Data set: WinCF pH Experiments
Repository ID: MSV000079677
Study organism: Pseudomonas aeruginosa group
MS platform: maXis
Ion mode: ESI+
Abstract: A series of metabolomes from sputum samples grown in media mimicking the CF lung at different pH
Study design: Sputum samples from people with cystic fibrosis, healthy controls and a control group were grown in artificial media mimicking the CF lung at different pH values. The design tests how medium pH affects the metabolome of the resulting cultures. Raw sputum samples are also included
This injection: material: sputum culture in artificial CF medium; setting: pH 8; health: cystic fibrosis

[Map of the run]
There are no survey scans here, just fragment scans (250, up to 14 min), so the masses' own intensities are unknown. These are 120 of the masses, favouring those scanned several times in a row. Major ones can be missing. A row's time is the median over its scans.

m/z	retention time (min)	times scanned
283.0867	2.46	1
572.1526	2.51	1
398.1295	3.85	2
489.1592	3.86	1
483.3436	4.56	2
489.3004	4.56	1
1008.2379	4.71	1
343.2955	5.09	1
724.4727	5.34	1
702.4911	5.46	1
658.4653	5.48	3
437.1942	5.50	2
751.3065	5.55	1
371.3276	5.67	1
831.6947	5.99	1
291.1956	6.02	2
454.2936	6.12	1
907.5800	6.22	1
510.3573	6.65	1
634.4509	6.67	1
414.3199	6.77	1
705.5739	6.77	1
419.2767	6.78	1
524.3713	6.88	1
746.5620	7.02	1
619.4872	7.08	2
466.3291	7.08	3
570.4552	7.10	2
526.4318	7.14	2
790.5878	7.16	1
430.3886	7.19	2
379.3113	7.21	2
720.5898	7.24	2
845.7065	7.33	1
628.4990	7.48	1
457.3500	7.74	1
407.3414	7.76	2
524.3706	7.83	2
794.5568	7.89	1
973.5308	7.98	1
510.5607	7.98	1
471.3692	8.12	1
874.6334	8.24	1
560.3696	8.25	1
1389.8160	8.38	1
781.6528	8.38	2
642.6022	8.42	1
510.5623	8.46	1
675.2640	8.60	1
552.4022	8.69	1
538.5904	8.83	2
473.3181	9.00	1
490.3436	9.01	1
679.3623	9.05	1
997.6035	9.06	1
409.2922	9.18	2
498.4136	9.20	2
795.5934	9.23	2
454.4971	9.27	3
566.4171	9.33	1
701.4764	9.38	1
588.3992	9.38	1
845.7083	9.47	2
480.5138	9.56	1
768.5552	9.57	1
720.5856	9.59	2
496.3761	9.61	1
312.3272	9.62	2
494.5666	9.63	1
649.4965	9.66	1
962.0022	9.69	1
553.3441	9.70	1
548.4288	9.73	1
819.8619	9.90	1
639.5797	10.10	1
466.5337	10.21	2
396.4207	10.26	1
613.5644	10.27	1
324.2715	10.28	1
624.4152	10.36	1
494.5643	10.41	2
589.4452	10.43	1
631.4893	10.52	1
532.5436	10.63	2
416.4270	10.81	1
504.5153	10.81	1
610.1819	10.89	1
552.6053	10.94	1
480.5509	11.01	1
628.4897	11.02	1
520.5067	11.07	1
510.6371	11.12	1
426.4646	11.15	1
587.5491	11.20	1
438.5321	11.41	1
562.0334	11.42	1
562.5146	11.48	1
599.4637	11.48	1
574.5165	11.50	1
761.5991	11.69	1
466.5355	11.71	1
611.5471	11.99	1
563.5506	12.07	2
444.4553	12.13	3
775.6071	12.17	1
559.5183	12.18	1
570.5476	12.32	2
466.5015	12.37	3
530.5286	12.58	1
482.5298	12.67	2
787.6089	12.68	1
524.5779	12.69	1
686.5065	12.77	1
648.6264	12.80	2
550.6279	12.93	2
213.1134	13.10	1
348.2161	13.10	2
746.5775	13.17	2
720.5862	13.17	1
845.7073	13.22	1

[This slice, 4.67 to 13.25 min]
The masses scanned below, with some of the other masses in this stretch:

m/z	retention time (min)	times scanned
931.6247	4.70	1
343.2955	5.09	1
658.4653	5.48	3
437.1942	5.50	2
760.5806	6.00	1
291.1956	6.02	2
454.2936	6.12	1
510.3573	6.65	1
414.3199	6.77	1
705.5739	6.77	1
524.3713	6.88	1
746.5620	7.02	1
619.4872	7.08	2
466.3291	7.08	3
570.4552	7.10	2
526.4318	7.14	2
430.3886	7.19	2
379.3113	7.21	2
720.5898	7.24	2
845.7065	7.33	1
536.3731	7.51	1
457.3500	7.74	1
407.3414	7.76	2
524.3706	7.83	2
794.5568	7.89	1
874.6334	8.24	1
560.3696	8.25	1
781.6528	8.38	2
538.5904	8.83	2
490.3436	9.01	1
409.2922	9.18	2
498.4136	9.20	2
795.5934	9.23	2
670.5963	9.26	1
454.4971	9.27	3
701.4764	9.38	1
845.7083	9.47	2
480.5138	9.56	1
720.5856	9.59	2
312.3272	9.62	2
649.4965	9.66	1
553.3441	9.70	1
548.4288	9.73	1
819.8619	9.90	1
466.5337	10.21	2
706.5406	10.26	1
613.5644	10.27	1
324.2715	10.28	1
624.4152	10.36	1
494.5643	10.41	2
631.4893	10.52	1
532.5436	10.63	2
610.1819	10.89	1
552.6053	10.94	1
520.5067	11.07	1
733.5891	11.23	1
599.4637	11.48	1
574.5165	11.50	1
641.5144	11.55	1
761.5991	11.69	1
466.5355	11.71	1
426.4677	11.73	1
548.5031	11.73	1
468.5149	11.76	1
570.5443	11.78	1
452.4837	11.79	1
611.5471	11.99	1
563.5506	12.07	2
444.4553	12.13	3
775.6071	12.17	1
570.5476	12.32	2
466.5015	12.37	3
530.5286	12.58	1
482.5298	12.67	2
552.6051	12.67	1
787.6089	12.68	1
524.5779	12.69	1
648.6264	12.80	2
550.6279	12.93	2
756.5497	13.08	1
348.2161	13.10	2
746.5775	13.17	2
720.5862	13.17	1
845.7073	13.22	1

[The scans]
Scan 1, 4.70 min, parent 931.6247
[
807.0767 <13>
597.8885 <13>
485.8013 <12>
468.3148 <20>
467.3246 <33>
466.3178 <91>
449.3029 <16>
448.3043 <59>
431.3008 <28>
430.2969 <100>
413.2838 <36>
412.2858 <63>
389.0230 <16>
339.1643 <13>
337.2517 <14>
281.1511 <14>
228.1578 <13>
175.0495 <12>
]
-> Composition C52H87N2O12+; not identified further. (p = 1.00). Class: Steroids and steroid derivatives.
Assigned peaks: 175.0495: C9H7N2O2+; 228.1578: C12H22NO3+; 281.1511: C14H21N2O4+; 337.2517: C24H33O+; 339.1643: C14H27O9+; 412.2858: C26H38NO3+; 448.3043: C26H42NO5+; 466.3178: C26H44NO6+; 467.3246: C29H43N2O3+; 468.3148: C22H46NO9+

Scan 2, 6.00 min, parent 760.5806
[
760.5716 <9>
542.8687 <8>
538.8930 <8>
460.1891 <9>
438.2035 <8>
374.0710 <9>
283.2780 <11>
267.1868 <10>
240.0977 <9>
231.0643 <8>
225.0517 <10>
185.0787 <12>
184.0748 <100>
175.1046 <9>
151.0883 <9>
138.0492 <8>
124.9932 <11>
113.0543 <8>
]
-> PC 34:1, C42H82NO8P, [M+H]+; phosphatidylcholine by its class-specific fragments.
Assigned peaks: 184.0748: C12H10NO+; 225.0517: C7H14O6P+; 231.0643: C13H11O4+; 240.0977: C8H19NO5P+

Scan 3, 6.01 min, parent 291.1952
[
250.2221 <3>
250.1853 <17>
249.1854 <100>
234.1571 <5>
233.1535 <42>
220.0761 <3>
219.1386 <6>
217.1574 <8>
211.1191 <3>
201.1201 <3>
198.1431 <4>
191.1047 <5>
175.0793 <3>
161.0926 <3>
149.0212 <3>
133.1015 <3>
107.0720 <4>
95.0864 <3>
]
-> Composition C18H27O3+; not identified further. (p = 1.00).
Structure candidates, most likely first: COC(=O)CC(O)c1cc(C(C)(C)C)c(O)c(C(C)(C)C)c1 as [M+H-H2O]+, p=8%; 1-(3,5-ditert-butyl-4-hydroxyphenyl)butane-1,3-dione, CC(=O)CC(=O)c1cc(C(C)(C)C)c(O)c(C(C)(C)C)c1 as [M+H]+, p=5%; other, p=87%
Assigned peaks: 217.1574: C15H21O+ (C3H6O2 lost); 219.1386: C14H19O2+ (C4H8O lost); 233.1535: C15H21O2+ (C3H6O lost); 249.1854: C16H25O2+ (C2H2O lost)

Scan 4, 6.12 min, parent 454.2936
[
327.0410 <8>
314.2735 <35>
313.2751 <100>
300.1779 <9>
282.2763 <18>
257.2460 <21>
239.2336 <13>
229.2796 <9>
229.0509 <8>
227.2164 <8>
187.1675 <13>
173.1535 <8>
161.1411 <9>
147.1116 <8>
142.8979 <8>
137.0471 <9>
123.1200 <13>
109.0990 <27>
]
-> lysophosphatidylethanolamine; LPE 16:0; C21H44NO7P; [M+H]+. Branching and the place of the chain on the backbone are not determined.
Assigned peaks: 173.1535: C10H21O2+; 257.2460: C16H33O2+; 313.2751: C19H37O3+

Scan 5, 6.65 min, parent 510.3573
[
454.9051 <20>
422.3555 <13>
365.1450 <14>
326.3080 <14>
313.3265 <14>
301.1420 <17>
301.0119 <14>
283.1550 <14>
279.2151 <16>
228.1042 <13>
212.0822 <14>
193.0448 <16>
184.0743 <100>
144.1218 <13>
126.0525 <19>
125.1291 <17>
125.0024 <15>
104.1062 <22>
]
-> Level 3: LPC 17:0 | C25H52NO7P | [M+H]+. Branching and the place of the chain on the backbone are not determined.
Assigned peaks: 104.1062: C5H14NO+; 301.1420: C11H26O7P+

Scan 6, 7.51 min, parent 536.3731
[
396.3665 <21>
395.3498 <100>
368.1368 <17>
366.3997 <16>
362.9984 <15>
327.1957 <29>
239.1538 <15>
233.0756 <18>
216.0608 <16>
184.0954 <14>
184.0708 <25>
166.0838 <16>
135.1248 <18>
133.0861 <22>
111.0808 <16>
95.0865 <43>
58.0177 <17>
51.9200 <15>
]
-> Best ion formula, uncertain: C27H55NO7P+. This scan alone may not settle the call.

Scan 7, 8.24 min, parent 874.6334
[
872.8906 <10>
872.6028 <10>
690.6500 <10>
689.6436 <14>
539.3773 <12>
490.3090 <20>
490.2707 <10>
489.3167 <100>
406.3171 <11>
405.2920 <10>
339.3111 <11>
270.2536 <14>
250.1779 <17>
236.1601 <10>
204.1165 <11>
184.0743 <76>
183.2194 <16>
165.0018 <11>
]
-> Best ion formula, uncertain: C51H89NO8P+. (p = 0.64).
Assigned peaks: 490.2707: C27H41NO5P+; 490.3090: C28H45NO4P+; 689.6436: C45H85O4+

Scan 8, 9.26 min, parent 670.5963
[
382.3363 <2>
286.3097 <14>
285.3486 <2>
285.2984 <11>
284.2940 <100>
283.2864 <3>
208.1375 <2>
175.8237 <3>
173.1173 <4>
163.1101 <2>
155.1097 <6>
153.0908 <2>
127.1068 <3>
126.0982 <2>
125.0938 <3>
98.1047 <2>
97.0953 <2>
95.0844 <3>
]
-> Best ion formula, uncertain: C40H80NO6+. (p = 0.82).
Assigned peaks: 173.1173: C9H17O3+; 284.2940: C18H38NO+; 286.3097: C18H40NO+

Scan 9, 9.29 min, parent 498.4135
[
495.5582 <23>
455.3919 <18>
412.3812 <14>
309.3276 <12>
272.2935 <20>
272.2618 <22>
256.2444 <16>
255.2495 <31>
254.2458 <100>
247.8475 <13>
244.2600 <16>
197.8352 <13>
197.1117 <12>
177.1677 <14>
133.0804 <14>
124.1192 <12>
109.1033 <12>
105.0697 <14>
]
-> By mass alone: 105.0697 C8H9+.

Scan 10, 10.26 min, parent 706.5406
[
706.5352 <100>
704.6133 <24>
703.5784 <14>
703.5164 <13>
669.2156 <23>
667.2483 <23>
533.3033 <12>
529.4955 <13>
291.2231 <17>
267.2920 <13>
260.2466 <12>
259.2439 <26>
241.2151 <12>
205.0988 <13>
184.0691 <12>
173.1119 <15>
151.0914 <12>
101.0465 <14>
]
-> Best ion formula, uncertain: C38H77NO8P+. This scan alone may not settle the call.

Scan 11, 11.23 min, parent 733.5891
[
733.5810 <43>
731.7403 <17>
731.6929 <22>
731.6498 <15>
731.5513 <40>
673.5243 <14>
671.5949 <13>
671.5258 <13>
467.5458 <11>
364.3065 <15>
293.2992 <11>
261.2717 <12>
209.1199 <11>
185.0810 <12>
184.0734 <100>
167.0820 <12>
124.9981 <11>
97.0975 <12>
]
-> Not annotated.

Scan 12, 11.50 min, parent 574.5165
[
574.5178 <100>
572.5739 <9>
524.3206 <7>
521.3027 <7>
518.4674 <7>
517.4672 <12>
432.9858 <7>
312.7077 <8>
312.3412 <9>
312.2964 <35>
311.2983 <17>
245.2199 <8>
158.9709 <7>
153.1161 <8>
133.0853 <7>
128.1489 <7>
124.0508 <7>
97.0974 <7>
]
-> Composition C35H69NNaO3+; not identified further. This ion alone may not settle the call.

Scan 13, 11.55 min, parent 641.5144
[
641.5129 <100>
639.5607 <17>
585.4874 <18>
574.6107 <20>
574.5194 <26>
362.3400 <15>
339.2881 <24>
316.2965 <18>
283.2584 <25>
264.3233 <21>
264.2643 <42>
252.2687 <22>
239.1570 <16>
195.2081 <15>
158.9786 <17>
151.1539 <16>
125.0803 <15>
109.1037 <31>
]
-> Best ion formula, uncertain: C39H70NaO5+. This ion alone may not settle the call. Much of the strong signal is not assigned to this ion.

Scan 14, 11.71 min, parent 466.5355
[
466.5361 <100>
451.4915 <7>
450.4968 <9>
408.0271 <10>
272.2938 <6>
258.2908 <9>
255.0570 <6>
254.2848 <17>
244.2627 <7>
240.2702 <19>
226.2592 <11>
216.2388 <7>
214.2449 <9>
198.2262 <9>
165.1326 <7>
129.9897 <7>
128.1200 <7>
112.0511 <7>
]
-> Best ion formula, uncertain: C32H68N+.

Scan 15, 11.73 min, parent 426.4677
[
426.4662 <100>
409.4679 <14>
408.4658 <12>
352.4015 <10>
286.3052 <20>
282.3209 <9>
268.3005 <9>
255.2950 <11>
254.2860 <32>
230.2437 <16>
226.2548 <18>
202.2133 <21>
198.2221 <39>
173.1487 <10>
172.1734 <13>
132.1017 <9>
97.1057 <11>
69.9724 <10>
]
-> Best ion formula, uncertain: C28H60NO+. This scan alone may not settle the call.

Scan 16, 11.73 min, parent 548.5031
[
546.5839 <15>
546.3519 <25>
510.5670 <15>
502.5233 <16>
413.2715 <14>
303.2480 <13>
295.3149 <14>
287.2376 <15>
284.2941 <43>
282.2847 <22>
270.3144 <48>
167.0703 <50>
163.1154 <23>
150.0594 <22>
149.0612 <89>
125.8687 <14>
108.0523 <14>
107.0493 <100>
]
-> Best ion formula, uncertain: C35H66NO3+. Much of the strong signal is not assigned to this ion.

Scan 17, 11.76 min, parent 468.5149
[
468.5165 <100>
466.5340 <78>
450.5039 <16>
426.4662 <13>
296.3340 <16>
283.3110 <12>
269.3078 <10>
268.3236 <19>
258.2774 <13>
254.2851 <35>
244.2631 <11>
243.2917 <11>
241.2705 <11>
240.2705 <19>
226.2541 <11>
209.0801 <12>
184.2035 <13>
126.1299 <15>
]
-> Mass differences fit H2O to 450.5039, C3H6 to 426.4662.

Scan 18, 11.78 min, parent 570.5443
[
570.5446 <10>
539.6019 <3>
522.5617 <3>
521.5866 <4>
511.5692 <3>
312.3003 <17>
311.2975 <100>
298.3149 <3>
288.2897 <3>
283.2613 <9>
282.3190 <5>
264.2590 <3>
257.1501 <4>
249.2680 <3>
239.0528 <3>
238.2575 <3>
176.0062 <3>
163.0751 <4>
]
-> Best ion formula, uncertain: C35H72NO4+. This scan alone may not settle the call.

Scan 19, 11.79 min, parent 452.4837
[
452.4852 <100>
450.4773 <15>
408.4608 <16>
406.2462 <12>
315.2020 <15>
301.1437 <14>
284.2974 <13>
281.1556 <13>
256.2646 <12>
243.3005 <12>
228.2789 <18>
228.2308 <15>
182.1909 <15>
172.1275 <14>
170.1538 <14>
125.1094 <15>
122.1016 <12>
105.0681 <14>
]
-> Best ion formula, uncertain: C30H62NO+. This scan alone may not settle the call. Much of the strong signal is not assigned to this ion.

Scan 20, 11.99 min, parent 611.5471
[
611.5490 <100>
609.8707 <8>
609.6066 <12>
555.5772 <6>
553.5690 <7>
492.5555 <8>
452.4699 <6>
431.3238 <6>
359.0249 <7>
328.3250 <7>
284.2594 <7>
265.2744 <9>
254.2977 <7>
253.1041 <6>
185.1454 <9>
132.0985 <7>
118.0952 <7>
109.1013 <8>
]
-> Best ion formula, uncertain: C38H72N2NaO2+. This ion alone may not settle the call.

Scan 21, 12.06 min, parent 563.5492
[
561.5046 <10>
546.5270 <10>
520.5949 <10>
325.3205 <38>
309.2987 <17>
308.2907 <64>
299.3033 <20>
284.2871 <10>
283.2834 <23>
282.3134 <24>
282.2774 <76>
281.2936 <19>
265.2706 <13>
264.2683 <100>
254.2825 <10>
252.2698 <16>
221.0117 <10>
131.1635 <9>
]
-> Best ion formula, uncertain: C36H71N2O2+. (p = 0.58).
Assigned peaks: 252.2698: C17H34N+; 254.2825: C17H36N+; 264.2683: C18H34N+; 281.2936: C18H37N2+; 282.2774: C18H36NO+; 282.3134: C19H40N+; 325.3205: C20H41N2O+; 546.5270: C36H68NO2+ (NH3 lost)

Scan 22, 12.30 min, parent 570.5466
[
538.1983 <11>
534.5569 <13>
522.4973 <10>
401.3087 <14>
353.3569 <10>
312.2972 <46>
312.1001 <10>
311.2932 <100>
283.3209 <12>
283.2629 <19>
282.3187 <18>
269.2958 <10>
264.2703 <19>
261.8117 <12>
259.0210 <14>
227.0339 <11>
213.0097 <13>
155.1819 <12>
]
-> Best ion formula, uncertain: C35H72NO4+. This scan alone may not settle the call.

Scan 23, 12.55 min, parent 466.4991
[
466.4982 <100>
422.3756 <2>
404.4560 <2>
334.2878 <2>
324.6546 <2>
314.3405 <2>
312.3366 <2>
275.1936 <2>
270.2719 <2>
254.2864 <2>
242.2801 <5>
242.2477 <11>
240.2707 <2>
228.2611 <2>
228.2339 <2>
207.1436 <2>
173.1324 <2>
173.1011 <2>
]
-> Best ion formula, uncertain: C31H64NO+.

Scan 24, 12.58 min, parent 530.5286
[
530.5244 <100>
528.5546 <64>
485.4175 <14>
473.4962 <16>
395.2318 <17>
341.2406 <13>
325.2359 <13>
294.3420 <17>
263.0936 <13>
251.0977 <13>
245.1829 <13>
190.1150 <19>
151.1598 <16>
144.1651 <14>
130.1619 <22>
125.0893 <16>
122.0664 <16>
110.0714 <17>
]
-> Best ion formula, uncertain: C34H69NNaO+. This ion alone may not settle the call. Much of the strong signal is not assigned to this ion.

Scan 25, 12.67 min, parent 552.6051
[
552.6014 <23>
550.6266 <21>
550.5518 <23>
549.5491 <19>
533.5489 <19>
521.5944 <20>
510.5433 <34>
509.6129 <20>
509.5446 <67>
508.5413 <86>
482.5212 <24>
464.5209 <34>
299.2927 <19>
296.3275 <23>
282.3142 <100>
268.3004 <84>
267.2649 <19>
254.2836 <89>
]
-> Best ion formula, uncertain: C37H78NO+. This scan alone may not settle the call. Much of the strong signal is not assigned to this ion.

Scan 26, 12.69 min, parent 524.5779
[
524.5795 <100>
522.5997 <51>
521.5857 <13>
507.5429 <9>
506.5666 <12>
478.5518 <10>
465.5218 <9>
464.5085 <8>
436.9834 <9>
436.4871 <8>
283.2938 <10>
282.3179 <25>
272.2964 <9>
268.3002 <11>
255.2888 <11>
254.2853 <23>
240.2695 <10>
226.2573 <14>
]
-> Best ion formula, uncertain: C35H74NO+. This scan alone may not settle the call.

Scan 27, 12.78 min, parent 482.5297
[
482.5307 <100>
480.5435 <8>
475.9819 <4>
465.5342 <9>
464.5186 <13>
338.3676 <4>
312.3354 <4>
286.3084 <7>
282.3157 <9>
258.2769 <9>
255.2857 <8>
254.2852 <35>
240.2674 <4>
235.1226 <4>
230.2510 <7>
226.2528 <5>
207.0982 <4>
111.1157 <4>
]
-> C32H68NO+; most likely C32H67NO as [M+H]+. No structure assigned. This scan alone may not settle the call. (p = 0.82).
Structure candidates for C32H67NO [M+H]+, most likely first: N-hexadecylhexadecan-1-amine oxide, CCCCCCCCCCCCCCCC[NH+]([O-])CCCCCCCCCCCCCCCC, p=24%; other, p=76%
Assigned peaks: 111.1157: C8H15+; 226.2528: C15H32N+; 240.2674: C16H34N+; 254.2852: C17H36N+; 282.3157: C19H40N+; 286.3084: C18H40NO+; 464.5186: C32H66N+ (H2O lost); 482.5307: precursor

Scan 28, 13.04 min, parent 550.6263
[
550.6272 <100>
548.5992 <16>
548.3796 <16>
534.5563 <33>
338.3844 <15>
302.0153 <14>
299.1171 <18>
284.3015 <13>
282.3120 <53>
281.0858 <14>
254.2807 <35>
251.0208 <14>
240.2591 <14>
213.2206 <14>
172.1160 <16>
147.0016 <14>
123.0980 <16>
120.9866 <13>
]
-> Best ion formula, uncertain: C38H80N+. This scan alone may not settle the call. Much of the strong signal is not assigned to this ion.

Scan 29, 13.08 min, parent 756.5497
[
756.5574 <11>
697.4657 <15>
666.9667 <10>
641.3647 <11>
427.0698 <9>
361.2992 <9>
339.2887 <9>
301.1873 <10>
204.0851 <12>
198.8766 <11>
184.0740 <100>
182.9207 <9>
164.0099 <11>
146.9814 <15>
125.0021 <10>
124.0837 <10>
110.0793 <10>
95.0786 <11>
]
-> C42H79NO8P+; most likely C42H78NO8P as [M+H]+. No structure assigned. This scan alone may not settle the call. (p = 0.87).
Assigned peaks: 164.0099: C4H7NO4P+; 184.0740: C5H15NO4P+; 204.0851: C8H14NO5+; 339.2887: C21H39O3+

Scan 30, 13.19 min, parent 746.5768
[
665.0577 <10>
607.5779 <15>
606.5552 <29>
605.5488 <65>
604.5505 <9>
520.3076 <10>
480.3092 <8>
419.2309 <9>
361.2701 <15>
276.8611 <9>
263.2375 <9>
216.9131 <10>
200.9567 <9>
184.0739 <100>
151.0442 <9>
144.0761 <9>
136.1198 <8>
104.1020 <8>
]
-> By mass alone: 144.0761 C5H10N3O2+.

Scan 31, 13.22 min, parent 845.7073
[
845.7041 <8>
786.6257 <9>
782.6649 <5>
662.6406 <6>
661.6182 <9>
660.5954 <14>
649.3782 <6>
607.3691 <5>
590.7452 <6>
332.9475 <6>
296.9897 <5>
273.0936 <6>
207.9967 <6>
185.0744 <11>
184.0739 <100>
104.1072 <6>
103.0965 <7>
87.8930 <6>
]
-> A weak lead: SM 43:1;O3, C48H97N2O7P, [M+H]+. (p = 0.64).
Assigned peaks: 104.1072: C5H14NO+; 184.0739: C5H15NO4P+; 662.6406: C43H84NO3+; 845.7041: precursor

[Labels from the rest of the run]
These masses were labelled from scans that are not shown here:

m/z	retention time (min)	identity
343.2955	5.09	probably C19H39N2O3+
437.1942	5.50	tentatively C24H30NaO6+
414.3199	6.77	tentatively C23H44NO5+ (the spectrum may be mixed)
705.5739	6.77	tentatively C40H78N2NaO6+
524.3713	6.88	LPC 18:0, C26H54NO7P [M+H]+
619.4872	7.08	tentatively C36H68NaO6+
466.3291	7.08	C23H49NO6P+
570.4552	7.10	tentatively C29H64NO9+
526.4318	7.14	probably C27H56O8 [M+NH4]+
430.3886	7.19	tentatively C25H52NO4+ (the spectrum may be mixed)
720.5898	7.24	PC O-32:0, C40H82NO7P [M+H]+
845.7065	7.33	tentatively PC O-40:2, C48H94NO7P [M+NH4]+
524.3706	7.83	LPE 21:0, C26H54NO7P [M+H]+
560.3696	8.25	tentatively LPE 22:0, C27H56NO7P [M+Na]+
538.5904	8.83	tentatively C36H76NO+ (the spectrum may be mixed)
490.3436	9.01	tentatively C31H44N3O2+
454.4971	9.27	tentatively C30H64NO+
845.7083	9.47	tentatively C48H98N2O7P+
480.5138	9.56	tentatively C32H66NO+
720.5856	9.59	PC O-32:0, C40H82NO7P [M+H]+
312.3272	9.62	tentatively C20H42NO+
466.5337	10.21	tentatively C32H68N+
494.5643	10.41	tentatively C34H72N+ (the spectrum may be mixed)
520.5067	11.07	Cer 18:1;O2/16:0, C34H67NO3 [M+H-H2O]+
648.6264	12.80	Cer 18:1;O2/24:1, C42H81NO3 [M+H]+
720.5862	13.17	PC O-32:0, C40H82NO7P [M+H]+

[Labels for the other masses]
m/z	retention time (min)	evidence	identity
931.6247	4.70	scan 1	C52H87N2O12+
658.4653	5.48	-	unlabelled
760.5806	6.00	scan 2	PC 34:1, C42H82NO8P [M+H]+
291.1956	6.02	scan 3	C18H27O3+
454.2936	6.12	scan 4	LPE 16:0, C21H44NO7P [M+H]+
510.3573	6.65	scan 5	LPC 17:0, C25H52NO7P [M+H]+
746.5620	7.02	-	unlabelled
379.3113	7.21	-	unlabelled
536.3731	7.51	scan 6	tentatively C27H55NO7P+
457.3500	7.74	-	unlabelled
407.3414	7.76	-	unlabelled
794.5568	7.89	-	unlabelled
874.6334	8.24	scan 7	tentatively C51H89NO8P+
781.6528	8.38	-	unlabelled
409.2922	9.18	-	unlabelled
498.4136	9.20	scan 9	unlabelled
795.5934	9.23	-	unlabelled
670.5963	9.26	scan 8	tentatively C40H80NO6+
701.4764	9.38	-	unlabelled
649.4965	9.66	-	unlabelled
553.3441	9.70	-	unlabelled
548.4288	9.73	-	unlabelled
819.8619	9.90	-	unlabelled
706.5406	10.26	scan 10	tentatively C38H77NO8P+
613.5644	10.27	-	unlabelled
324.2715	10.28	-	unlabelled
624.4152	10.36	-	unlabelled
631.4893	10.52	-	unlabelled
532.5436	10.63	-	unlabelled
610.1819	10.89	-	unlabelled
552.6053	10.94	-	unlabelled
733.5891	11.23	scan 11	unlabelled
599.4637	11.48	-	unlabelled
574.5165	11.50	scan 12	probably C35H69NNaO3+
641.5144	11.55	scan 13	tentatively C39H70NaO5+ (the spectrum may be mixed)
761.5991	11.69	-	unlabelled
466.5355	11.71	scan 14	tentatively C32H68N+
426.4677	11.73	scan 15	tentatively C28H60NO+
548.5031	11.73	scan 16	tentatively C35H66NO3+ (the spectrum may be mixed)
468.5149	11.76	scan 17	unlabelled
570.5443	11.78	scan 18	tentatively C35H72NO4+
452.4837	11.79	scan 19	tentatively C30H62NO+ (the spectrum may be mixed)
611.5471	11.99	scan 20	tentatively C38H72N2NaO2+
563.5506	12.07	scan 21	tentatively C36H71N2O2+
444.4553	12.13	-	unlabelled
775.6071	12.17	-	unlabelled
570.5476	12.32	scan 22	tentatively C35H72NO4+
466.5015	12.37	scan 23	tentatively C31H64NO+
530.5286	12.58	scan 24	tentatively C34H69NNaO+ (the spectrum may be mixed)
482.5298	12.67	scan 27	probably C32H67NO [M+H]+
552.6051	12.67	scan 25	tentatively C37H78NO+ (the spectrum may be mixed)
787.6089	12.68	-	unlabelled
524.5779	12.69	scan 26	tentatively C35H74NO+
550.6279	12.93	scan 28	tentatively C38H80N+ (the spectrum may be mixed)
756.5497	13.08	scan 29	probably C42H78NO8P [M+H]+
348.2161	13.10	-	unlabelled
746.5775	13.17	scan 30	unlabelled
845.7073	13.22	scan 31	tentatively SM 43:1;O3, C48H97N2O7P [M+H]+